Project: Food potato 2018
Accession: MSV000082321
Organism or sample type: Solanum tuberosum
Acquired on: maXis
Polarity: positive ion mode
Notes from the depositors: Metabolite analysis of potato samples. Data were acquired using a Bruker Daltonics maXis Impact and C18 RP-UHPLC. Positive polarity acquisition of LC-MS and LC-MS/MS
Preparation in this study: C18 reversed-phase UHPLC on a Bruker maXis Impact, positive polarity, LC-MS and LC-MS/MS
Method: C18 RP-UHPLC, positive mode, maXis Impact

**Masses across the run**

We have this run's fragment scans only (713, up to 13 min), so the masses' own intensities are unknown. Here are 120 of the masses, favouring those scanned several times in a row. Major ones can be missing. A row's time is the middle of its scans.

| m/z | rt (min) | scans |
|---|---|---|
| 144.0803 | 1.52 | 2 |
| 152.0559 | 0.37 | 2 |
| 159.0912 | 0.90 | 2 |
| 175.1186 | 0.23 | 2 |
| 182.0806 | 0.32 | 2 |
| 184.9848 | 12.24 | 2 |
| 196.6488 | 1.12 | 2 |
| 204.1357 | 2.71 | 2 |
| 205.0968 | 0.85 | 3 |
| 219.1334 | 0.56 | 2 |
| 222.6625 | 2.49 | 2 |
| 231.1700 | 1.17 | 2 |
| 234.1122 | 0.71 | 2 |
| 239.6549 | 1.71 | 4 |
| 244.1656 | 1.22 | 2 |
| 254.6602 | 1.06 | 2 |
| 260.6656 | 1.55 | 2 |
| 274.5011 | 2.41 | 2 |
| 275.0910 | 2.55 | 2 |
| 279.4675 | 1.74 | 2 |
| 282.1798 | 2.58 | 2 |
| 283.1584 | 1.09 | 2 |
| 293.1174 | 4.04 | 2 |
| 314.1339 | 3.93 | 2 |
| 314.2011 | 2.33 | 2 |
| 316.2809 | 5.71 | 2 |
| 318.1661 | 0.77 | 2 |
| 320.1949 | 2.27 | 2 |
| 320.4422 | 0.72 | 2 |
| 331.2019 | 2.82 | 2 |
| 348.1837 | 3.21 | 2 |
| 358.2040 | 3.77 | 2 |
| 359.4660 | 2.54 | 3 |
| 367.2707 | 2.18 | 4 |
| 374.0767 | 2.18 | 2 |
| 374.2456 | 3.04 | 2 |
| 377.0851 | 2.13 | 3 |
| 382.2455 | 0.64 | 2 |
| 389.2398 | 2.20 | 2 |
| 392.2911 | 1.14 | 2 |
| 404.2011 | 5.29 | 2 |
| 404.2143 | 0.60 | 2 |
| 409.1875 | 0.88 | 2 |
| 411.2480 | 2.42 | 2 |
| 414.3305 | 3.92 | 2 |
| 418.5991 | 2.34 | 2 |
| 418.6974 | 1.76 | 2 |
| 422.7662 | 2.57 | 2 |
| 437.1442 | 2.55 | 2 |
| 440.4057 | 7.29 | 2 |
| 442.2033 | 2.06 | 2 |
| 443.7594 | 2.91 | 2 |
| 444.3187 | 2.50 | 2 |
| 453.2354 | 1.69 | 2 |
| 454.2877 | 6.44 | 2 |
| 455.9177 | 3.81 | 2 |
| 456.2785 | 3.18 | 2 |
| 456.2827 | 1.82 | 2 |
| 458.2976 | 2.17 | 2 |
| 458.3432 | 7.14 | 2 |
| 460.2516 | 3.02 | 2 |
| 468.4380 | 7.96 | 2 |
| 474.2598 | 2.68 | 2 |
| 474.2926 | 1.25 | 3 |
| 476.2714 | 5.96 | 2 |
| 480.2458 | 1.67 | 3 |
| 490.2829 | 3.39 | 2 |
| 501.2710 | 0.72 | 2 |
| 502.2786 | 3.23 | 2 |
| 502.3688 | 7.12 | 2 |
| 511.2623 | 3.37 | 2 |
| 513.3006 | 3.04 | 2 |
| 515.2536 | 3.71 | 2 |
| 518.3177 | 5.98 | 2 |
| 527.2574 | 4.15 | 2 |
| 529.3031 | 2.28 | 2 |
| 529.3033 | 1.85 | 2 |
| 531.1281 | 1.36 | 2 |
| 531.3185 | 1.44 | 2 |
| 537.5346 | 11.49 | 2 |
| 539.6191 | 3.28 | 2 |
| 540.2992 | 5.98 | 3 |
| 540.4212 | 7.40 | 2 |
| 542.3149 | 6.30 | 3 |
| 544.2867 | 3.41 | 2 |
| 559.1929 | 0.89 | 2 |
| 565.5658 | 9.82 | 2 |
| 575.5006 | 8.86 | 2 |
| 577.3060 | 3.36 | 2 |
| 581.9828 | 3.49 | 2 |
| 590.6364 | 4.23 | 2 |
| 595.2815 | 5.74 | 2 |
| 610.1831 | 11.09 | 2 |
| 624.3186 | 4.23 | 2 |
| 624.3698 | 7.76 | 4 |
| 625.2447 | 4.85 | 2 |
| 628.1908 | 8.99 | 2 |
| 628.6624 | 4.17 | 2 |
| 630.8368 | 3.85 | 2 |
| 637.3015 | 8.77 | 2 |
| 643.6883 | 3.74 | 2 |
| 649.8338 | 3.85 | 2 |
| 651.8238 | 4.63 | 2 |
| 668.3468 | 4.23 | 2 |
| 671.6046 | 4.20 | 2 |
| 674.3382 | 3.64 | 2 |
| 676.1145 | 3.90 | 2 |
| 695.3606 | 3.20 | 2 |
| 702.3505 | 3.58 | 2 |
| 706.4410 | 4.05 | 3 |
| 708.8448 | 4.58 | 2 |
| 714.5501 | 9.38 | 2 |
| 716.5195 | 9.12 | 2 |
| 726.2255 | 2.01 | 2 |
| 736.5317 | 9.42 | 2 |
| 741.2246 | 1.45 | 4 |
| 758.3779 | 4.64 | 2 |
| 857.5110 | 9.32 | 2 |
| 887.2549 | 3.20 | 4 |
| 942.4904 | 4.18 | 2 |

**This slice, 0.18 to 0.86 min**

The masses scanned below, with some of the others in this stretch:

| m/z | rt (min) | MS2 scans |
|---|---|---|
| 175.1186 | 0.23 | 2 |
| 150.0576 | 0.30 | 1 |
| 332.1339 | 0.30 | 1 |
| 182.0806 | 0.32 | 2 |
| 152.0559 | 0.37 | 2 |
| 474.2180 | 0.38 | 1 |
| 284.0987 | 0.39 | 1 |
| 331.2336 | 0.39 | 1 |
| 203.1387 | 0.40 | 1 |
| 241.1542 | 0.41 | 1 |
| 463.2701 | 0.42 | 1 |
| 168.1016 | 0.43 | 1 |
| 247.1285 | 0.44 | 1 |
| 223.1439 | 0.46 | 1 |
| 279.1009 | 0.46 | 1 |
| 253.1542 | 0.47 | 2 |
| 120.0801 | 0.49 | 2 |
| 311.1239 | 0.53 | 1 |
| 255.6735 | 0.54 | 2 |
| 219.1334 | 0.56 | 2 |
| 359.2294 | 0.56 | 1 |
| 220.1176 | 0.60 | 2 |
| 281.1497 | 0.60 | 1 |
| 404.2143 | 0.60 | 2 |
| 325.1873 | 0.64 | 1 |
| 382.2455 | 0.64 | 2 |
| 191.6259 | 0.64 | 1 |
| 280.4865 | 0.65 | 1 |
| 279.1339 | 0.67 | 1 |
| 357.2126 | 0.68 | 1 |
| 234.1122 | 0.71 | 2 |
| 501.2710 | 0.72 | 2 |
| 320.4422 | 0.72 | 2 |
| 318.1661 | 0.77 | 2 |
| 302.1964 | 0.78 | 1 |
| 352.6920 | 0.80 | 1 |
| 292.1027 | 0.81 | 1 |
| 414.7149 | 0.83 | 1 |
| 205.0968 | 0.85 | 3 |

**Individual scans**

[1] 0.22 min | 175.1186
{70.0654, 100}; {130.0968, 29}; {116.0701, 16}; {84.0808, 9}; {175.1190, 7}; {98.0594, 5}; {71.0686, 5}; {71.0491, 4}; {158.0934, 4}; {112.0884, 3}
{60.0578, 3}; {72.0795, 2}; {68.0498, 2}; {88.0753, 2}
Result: [M+H]+ of C6H14N4O2, probably Arginine, NC(N)=NCCCC(N)C(=O)O. Confidence 0.85. Likely class: Carboxylic acids and derivatives.
Peak assignments:
70.0654 = C4H8N+
84.0808 = C5H10N+ loss of CH5N3O2
98.0594 = C5H8NO+ loss of CH7N3O
116.0701 = C5H10NO2+ loss of CH5N3
130.0968 = C5H12N3O+ loss of CH3NO
175.1190 = C6H15N4O2+ precursor
Possible structures for C6H14N4O2 [M+H]+ (probability):
Arginine, NC(N)=NCCCC(N)C(=O)O, p=85%
other, p=15%

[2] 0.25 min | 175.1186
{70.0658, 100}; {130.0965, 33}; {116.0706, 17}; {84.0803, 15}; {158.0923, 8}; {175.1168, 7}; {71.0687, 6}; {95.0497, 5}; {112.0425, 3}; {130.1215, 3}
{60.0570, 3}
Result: [M+H]+ of C6H14N4O2, probably Arginine, NC(N)=NCCCC(N)C(=O)O. Confidence 0.84. Likely class: Carboxylic acids and derivatives.
Peak assignments:
70.0658 = C4H8N+
84.0803 = C5H10N+ loss of CH5N3O2
116.0706 = C5H10NO2+ loss of CH5N3
130.0965 = C5H12N3O+ loss of CH3NO
158.0923 = C6H12N3O2+ loss of NH3
175.1168 = C6H15N4O2+ precursor
Possible structures for C6H14N4O2 [M+H]+ (probability):
Arginine, NC(N)=NCCCC(N)C(=O)O, p=84%
other, p=16%

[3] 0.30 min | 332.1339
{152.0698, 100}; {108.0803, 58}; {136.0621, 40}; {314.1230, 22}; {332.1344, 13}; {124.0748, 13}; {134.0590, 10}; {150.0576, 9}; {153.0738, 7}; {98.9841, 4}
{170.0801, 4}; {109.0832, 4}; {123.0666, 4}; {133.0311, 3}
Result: [M+H]+ of C14H21NO8; a weak lead is Pyridoxine + O-Hex, Cc1ncc(COC2OC(CO)C(O)C(O)C2O)c(CO)c1O or something close to it. Confidence 0.58.
Peak assignments:
108.0803 = C7H10N+
124.0748 = C7H10NO+
134.0590 = C8H8NO+
152.0698 = C8H10NO2+
314.1230 = C14H20NO7+ loss of H2O
332.1344 = C14H22NO8+ precursor
Possible structures for C14H21NO8 [M+H]+ (probability):
Pyridoxine + O-Hex, Cc1ncc(COC2OC(CO)C(O)C(O)C2O)c(CO)c1O, p=15%
Cc1ncc(COCC2OC(O)C(O)C(O)C2O)c(CO)c1O, p=8%
Cc1ncc(COC2(CO)OC(CO)C(O)C2O)c(CO)c1O, p=4%
other, p=73%

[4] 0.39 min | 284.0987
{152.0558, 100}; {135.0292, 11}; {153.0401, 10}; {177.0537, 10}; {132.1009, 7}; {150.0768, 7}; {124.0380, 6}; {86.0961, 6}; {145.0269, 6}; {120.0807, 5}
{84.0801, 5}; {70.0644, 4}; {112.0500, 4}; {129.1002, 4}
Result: [M+H]+ of C10H13N5O5; best candidate, uncertain: Guanosine, Nc1nc2c(ncn2C2OC(CO)C(O)C2O)c(=O)[nH]1. Confidence 0.68.
Peak assignments:
70.0644 = C4H8N+
84.0801 = C5H10N+
124.0380 = C6H6NO2+
152.0558 = C5H6N5O+
153.0401 = C5H5N4O2+
Possible structures for C10H13N5O5 [M+H]+ (probability):
Guanosine, Nc1nc2c(ncn2C2OC(CO)C(O)C2O)c(=O)[nH]1, p=68%
other, p=32%

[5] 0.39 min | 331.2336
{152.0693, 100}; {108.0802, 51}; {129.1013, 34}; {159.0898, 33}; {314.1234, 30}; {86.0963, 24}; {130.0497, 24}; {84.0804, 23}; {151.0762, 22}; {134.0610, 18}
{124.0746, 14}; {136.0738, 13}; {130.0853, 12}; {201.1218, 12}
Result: Likely formula C15H30N4O4 ([M+H]+, ion C15H31N4O4+). Confidence 0.94.
Peak assignments:
84.0804 = C5H10N+
86.0963 = C5H12N+
108.0802 = C7H10N+
124.0746 = C7H10NO+
130.0497 = C5H8NO3+
130.0853 = C6H12NO2+
134.0610 = C8H8NO+
151.0762 = C9H11O2+
152.0693 = C8H10NO2+
159.0898 = C10H11N2+
201.1218 = C9H17N2O3+

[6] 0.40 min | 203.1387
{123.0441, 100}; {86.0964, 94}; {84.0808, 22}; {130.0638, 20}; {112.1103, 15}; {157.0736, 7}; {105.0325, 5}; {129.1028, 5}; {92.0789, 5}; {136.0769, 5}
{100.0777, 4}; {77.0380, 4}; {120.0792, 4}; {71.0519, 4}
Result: Best ion formula, uncertain: C9H19N2O3+. Confidence 0.53. Likely class: Carboxylic acids and derivatives.
Peak assignments:
84.0808 = C5H10N+
86.0964 = C5H12N+
105.0325 = C7H5O+
112.1103 = C7H14N+ loss of C2H5NO3

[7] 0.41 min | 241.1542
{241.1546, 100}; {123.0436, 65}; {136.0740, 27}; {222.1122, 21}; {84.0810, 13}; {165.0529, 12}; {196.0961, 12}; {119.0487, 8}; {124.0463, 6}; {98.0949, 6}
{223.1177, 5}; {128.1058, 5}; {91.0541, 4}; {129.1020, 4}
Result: Best ion formula, uncertain: C12H21N2O3+. Confidence 0.59.
Peak assignments:
84.0810 = C5H10N+
91.0541 = C7H7+
98.0949 = C6H12N+
119.0487 = C8H7O+
123.0436 = C7H7O2+
128.1058 = C7H14NO+
136.0740 = C8H10NO+
196.0961 = C10H14NO3+ loss of C2H7N
241.1546 = C12H21N2O3+ precursor

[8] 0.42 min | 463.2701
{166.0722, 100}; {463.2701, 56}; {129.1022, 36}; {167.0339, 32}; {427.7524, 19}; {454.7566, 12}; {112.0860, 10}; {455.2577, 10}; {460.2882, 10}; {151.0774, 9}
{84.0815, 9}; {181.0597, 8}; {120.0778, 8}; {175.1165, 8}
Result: By mass alone: 84.0815 C5H10N+. Formula: undetermined. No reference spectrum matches.

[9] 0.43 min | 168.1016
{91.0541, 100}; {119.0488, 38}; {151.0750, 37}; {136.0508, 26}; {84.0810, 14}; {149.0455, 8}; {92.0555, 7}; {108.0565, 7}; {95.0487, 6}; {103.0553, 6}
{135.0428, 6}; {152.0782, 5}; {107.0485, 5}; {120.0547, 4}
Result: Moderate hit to 3-methoxytyramine, COc1cc(CCN)ccc1O; C9H13NO2 as [M+H]+. The formula is firmer than the structure. (Phenols).
Peak assignments:
91.0541 = C7H7+ loss of C2H7NO2
95.0487 = C6H7O+ loss of C3H7NO
103.0553 = C8H7+
119.0488 = C8H7O+
151.0750 = C9H11O2+ loss of NH3

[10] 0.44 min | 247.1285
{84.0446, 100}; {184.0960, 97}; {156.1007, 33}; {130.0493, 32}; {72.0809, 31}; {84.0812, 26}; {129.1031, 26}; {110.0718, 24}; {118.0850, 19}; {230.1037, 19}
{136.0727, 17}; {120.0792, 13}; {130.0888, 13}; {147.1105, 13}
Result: [M+H]+ of C10H18N2O5; best candidate, uncertain: gamma-glutamylvaline, CC(C)C(NC(=O)CCC(N)C(=O)O)C(=O)O. Confidence 0.52. Likely class: Carboxylic acids and derivatives.
Peak assignments:
72.0809 = C4H10N+
84.0446 = C4H6NO+
84.0812 = C5H10N+
118.0850 = C5H12NO2+
130.0493 = C5H8NO3+
156.1007 = C8H14NO2+ loss of C2H5NO3
184.0960 = C9H14NO3+ loss of CH5NO2
230.1037 = C10H16NO5+ loss of NH3
Possible structures for C10H18N2O5 [M+H]+ (probability):
gamma-glutamylvaline, CC(C)C(NC(=O)CCC(N)C(=O)O)C(=O)O, p=52%
2-amino-5-[[(1S)-1-carboxybutyl]amino]-5-oxopentanoic acid, CCCC(NC(=O)CCC(N)C(=O)O)C(=O)O, p=4%
H-glu-val-oh, CC(C)C(NC(=O)C(N)CCC(=O)O)C(=O)O, p=3%
other, p=41%

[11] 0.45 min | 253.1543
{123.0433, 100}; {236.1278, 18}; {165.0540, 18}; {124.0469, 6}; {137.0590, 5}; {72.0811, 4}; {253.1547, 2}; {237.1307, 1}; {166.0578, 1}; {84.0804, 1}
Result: [M+H]+ of C13H20N2O3, probably N-(4-aminobutyl)-3-(3,4-dihydroxyphenyl)propanimidic acid, NCCCCNC(=O)CCc1ccc(O)c(O)c1. Confidence 0.73. Likely class: Phenols.
Peak assignments:
72.0811 = C4H10N+
123.0433 = C7H7O2+
137.0590 = C8H9O2+
165.0540 = C9H9O3+ loss of C4H12N2
236.1278 = C13H18NO3+ loss of NH3
253.1547 = C13H21N2O3+ precursor
Possible structures for C13H20N2O3 [M+H]+ (probability):
N-(4-aminobutyl)-3-(3,4-dihydroxyphenyl)propanimidic acid, NCCCCNC(=O)CCc1ccc(O)c(O)c1, p=73%
other, p=27%

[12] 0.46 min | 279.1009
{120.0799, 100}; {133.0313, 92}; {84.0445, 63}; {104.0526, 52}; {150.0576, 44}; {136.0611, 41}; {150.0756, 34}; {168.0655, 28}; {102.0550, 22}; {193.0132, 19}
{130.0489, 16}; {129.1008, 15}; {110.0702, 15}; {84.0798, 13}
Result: [M+H]+ of C10H18N2O5S; best candidate, uncertain: gamma-Glutamylmethionine, CSCCC(NC(=O)CCC(N)C(=O)O)C(=O)O. Confidence 0.65. Likely class: Carboxylic acids and derivatives.
Peak assignments:
84.0445 = C4H6NO+
84.0798 = C5H10N+
102.0550 = C4H8NO2+
104.0526 = C4H10NS+
130.0489 = C5H8NO3+
133.0313 = C5H9O2S+
136.0611 = C4H10NO4+
150.0576 = C5H12NO2S+
150.0756 = C5H12NO4+
168.0655 = C8H10NO3+
Possible structures for C10H18N2O5S [M+H]+ (probability):
gamma-Glutamylmethionine, CSCCC(NC(=O)CCC(N)C(=O)O)C(=O)O, p=65%
other, p=35%

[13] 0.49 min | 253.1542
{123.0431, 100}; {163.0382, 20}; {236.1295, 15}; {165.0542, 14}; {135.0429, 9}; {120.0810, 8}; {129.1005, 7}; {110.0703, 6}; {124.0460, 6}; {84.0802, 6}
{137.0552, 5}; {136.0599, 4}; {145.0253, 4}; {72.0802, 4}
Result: [M+H]+ of C13H20N2O3, probably N-(4-aminobutyl)-3-(3,4-dihydroxyphenyl)propanimidic acid, NCCCCNC(=O)CCc1ccc(O)c(O)c1. Confidence 0.71. Likely class: Phenols.
Peak assignments:
84.0802 = C5H10N+
123.0431 = C7H7O2+
135.0429 = C8H7O2+
165.0542 = C9H9O3+ loss of C4H12N2
236.1295 = C13H18NO3+ loss of NH3
Possible structures for C13H20N2O3 [M+H]+ (probability):
N-(4-aminobutyl)-3-(3,4-dihydroxyphenyl)propanimidic acid, NCCCCNC(=O)CCc1ccc(O)c(O)c1, p=71%
other, p=29%

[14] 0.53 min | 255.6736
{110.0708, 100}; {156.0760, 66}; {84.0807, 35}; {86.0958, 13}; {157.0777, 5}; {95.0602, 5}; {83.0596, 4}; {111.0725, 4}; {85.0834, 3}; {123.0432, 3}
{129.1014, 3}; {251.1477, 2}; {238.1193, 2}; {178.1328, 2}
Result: Formula: undetermined. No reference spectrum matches.

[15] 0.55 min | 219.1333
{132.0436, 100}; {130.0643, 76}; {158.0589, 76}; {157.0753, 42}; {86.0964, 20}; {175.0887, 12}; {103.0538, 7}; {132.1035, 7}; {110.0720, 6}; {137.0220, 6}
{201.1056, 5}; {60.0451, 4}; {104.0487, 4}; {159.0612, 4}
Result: Composition C9H19N2O4+; not identified further.

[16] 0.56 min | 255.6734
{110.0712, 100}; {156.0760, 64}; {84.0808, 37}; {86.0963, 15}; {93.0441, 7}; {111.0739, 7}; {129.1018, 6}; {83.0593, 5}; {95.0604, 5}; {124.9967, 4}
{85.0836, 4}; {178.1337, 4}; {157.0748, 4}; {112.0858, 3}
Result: Formula: undetermined. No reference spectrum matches.

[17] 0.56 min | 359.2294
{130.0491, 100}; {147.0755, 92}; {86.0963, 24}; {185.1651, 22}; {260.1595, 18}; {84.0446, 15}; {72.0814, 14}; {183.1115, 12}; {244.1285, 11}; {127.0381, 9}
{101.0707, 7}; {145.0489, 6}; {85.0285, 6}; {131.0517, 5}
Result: Likely formula C16H30N4O5 ([M+H]+, ion C16H31N4O5+). Confidence 0.96. Likely class: Polypeptides.
Peak assignments:
72.0814 = C4H10N+
84.0446 = C4H6NO+
85.0285 = C4H5O2+
86.0963 = C5H12N+
101.0707 = C4H9N2O+
127.0381 = C6H7O3+
130.0491 = C5H8NO3+
147.0755 = C5H11N2O3+
183.1115 = C9H15N2O2+
185.1651 = C10H21N2O+
244.1285 = C10H18N3O4+
260.1595 = C11H22N3O4+ loss of C5H9NO
Possible structures for C16H30N4O5 [M+H]+ (probability):
Val-Leu-Gln, CC(C)CC(NC(=O)C(N)C(C)C)C(=O)NC(CCC(N)=O)C(=O)O, p=21%
Val-Ile-Gln, CCC(C)C(NC(=O)C(N)C(C)C)C(=O)NC(CCC(N)=O)C(=O)O, p=12%
other, p=67%

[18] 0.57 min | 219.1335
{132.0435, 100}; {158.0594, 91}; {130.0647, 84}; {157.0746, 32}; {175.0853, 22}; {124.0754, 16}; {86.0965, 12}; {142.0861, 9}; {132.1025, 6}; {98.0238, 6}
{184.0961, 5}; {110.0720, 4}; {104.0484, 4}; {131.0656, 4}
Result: Composition C9H19N2O4+; not identified further. Some main peaks are unassigned, so the spectrum may be mixed.

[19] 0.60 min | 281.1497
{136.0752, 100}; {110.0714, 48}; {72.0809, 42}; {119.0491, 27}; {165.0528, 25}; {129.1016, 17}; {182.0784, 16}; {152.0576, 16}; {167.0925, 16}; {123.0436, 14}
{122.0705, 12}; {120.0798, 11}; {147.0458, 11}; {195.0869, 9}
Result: Likely formula C14H20N2O4 ([M+H]+, ion C14H21N2O4+). Confidence 0.90. Likely class: Carboxylic acids and derivatives.
Peak assignments:
72.0809 = C4H10N+
119.0491 = C8H7O+
123.0436 = C7H7O2+
136.0752 = C8H10NO+
165.0528 = C9H9O3+

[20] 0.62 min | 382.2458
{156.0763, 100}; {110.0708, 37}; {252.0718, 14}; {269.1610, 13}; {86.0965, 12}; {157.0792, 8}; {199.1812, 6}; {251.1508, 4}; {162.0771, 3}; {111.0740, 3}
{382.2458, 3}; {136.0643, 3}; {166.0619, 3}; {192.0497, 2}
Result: Likely formula C18H31N5O4 ([M+H]+, ion C18H32N5O4+). Confidence 1.00. Likely class: Polypeptides.
Peak assignments:
86.0965 = C5H12N+
110.0708 = C5H8N3+
156.0763 = C6H10N3O2+
199.1812 = C11H23N2O+
382.2458 = C18H32N5O4+ precursor
Possible structures for C18H31N5O4 [M+H]+ (probability):
CCC(C)C(N)C(=O)NC(CC(C)C)C(=O)NC(Cc1cnc[nH]1)C(=O)O, p=7%
CCC(C)C(N)C(=O)NC(C(=O)NC(Cc1cnc[nH]1)C(=O)O)C(C)CC, p=4%
other, p=89%

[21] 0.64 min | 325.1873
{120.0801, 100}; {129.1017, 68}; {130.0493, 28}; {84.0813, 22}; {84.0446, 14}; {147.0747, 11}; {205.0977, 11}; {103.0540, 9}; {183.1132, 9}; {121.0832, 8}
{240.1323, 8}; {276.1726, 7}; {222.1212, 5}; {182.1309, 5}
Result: By mass alone: 147.0747 C5H11N2O3+, 103.0540 C8H7+, 84.0813 C5H10N+, 84.0446 C4H6NO+. Possible markers: 84.0813 (lysine or pipecolate immonium). Tentative formulas, best first: C15H25N4O4+ 0.15. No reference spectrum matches.

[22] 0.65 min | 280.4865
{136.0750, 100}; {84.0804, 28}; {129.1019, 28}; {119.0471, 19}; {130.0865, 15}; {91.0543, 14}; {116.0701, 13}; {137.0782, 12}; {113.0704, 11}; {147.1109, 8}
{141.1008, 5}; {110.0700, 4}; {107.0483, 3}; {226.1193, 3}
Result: Formula: undetermined. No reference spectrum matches.

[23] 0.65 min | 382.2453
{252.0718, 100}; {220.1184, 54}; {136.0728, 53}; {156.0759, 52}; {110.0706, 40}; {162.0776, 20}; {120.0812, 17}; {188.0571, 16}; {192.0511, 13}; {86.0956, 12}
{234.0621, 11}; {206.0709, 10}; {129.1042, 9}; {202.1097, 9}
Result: Composition C18H32N5O4+; not identified further. Confidence 1.00. Likely class: Polypeptides.
Peak assignments:
86.0956 = C5H12N+
110.0706 = C5H8N3+
156.0759 = C6H10N3O2+
162.0776 = C7H8N5+
192.0511 = C7H6N5O2+
206.0709 = C13H8N3+
220.1184 = C10H14N5O+

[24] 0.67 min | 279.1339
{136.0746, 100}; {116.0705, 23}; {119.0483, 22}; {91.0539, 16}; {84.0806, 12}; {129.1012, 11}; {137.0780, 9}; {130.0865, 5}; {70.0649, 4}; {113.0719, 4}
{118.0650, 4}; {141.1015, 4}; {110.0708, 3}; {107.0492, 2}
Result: Level 3: C14H18N2O4 | [M+H]+ | tyrosyl-proline or isomer | NC(Cc1ccc(O)cc1)C(=O)N1CCCC1C(=O)O. (Carboxylic acids and derivatives).
Peak assignments:
70.0649 = C4H8N+
91.0539 = C7H7+
116.0705 = C5H10NO2+
118.0650 = C8H8N+
119.0483 = C8H7O+
136.0746 = C8H10NO+

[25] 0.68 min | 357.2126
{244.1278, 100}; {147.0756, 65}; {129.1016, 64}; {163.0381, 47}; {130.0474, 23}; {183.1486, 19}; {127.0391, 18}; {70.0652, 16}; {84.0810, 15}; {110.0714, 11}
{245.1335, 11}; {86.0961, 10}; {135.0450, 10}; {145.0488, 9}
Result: By mass alone: 86.0961 C5H12N+, 84.0810 C5H10N+, 70.0652 C4H8N+. Possible markers: 70.0652 (proline immonium). Formula: undetermined. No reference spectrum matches.

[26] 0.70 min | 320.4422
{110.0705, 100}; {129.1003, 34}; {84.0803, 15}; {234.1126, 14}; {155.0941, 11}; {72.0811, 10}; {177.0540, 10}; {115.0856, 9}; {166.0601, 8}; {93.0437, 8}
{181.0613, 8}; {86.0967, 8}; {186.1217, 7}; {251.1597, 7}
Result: By mass alone: 115.0856 C5H11N2O+, 86.0967 C5H12N+, 84.0803 C5H10N+, 72.0811 C4H10N+. Formula: undetermined. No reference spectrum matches.

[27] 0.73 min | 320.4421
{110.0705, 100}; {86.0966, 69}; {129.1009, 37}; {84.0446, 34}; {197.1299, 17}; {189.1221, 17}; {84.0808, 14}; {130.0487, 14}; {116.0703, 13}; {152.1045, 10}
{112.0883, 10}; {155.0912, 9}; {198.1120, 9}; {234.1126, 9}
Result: By mass alone: 116.0703 C5H10NO2+, 86.0966 C5H12N+, 84.0808 C5H10N+, 84.0446 C4H6NO+. Possible markers: 86.0966 (leucine or isoleucine immonium), 84.0446 (glutamate or glutamine fragment). Formula: undetermined. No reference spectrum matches.

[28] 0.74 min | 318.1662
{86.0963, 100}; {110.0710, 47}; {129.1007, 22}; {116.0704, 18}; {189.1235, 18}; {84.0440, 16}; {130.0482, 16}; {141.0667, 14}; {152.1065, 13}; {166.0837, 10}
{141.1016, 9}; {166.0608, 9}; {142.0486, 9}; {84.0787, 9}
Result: Likely formula C13H23N3O6 ([M+H]+, ion C13H24N3O6+). Confidence 0.80.
Peak assignments:
84.0440 = C4H6NO+
86.0963 = C5H12N+
110.0710 = C5H8N3+
116.0704 = C5H10NO2+
130.0482 = C5H8NO3+
141.0667 = C6H9N2O2+
141.1016 = C7H13N2O+
142.0486 = C6H8NO3+
152.1065 = C9H14NO+
166.0608 = C7H8N3O2+
189.1235 = C8H17N2O3+
Possible structures for C13H23N3O6 [M+H]+ (probability):
gamma-Glu-Leu-Gly, CC(C)CC(NC(=O)CCC(N)C(=O)O)C(=O)NCC(=O)O, p=23%
Leu-Gly-Glu, CC(C)CC(N)C(=O)NCC(=O)NC(CCC(=O)O)C(=O)O, p=6%
CC(C)CC(NC(=O)CNC(=O)CCC(N)C(=O)O)C(=O)O (in silico), p=3%
other, p=68%

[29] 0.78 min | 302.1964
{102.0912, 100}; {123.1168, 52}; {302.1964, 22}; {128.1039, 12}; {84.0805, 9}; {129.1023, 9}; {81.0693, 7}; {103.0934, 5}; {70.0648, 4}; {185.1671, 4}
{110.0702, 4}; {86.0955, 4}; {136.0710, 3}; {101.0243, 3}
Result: [M+H]+ of C15H27NO5; best candidate, uncertain: CC1(C)CC(OC(=O)CCC(=O)O)CC(C)(C)N1CCO. Confidence 0.64.
Peak assignments:
81.0693 = C6H9+
84.0805 = C5H10N+
102.0912 = C5H12NO+
123.1168 = C9H15+
302.1964 = C15H28NO5+ precursor
Possible structures for C15H27NO5 [M+H]+ (probability):
CC1(C)CC(OC(=O)CCC(=O)O)CC(C)(C)N1CCO, p=64%
CC1(C)CC(O)CC(C)(C)N1CCOC(=O)CCC(=O)O, p=5%
CCON1C(C)(C)CC(OC(=O)CCC(=O)O)CC1(C)C, p=4%
CC(O)N1C(C)(C)CC(OC(=O)CCC(=O)O)CC1(C)C, p=3%
other, p=24%

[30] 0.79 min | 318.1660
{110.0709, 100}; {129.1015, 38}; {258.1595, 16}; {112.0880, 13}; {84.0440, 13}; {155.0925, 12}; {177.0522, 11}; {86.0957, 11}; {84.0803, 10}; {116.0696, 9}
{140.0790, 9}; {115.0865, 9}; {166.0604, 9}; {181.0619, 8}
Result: Likely formula C13H23N3O6 ([M+H]+, ion C13H24N3O6+). A better scan would help confirm this. Confidence 0.79.
Peak assignments:
84.0440 = C4H6NO+
84.0803 = C5H10N+
86.0957 = C5H12N+
110.0709 = C5H8N3+
115.0865 = C5H11N2O+
116.0696 = C5H10NO2+
166.0604 = C7H8N3O2+
177.0522 = C10H9O3+
Possible structures for C13H23N3O6 [M+H]+ (probability):
gamma-Glu-Leu-Gly, CC(C)CC(NC(=O)CCC(N)C(=O)O)C(=O)NCC(=O)O, p=28%
Glu-Ile-Gly, CCC(C)C(NC(=O)C(N)CCC(=O)O)C(=O)NCC(=O)O, p=3%
other, p=69%

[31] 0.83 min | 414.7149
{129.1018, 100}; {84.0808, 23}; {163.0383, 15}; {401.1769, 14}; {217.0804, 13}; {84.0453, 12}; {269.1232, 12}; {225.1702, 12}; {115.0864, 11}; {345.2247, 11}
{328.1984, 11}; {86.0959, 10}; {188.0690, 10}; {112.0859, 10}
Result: By mass alone: 115.0864 C5H11N2O+, 86.0959 C5H12N+, 84.0808 C5H10N+, 84.0453 C4H6NO+. Possible markers: 84.0808 (lysine or pipecolate immonium). Formula: undetermined. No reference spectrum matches.

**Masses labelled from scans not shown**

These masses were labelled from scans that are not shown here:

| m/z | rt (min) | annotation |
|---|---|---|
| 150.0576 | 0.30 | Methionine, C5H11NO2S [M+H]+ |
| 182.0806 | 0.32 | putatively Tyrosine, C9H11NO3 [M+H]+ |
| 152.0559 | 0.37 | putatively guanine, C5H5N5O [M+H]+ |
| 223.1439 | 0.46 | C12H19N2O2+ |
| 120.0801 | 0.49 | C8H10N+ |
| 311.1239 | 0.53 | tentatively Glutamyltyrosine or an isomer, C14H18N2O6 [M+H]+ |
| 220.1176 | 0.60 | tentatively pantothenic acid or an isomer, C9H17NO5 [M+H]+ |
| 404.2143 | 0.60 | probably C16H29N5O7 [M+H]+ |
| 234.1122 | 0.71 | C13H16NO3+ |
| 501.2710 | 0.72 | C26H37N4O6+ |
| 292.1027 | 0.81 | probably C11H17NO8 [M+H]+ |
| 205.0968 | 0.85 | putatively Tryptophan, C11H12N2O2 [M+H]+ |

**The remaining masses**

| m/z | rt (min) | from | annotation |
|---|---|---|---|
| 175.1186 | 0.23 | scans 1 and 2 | likely Arginine, C6H14N4O2 [M+H]+ |
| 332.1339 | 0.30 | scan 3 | tentatively Pyridoxine + O-Hex or an isomer, C14H21NO8 [M+H]+ |
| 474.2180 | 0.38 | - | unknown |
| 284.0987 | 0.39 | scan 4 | tentatively Guanosine, C10H13N5O5 [M+H]+ |
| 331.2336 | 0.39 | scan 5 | probably C15H30N4O4 [M+H]+ |
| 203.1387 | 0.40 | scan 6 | tentatively C9H19N2O3+ |
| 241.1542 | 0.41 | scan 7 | tentatively C12H21N2O3+ |
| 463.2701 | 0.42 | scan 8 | unknown |
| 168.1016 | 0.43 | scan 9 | tentatively 3-methoxytyramine or an isomer, C9H13NO2 [M+H]+ |
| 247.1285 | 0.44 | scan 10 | tentatively gamma-glutamylvaline, C10H18N2O5 [M+H]+ |
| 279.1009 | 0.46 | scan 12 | tentatively gamma-Glutamylmethionine, C10H18N2O5S [M+H]+ |
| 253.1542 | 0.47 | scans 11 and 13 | likely N-(4-aminobutyl)-3-(3,4-dihydroxyphenyl)propanimidic acid, C13H20N2O3 [M+H]+ |
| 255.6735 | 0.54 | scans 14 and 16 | unknown |
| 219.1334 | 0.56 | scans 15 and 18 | probably C9H19N2O4+ |
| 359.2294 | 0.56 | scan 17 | probably C16H30N4O5 [M+H]+ |
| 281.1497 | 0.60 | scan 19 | probably C14H20N2O4 [M+H]+ |
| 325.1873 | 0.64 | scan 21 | unknown |
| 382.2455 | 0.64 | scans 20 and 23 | probably C18H31N5O4 [M+H]+ |
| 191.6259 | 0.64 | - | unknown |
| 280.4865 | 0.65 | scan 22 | unknown |
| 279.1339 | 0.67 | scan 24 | tentatively tyrosyl-proline or an isomer, C14H18N2O4 [M+H]+ |
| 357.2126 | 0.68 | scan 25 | unknown |
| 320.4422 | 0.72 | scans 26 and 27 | unknown |
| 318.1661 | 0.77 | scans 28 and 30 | probably C13H23N3O6 [M+H]+ |
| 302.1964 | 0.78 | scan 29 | tentatively CC1(C)CC(OC(=O)CCC(=O)O)CC(C)(C)N1CCO, C15H27NO5 [M+H]+, usually a lab contaminant |
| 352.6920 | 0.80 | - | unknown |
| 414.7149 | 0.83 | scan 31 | unknown |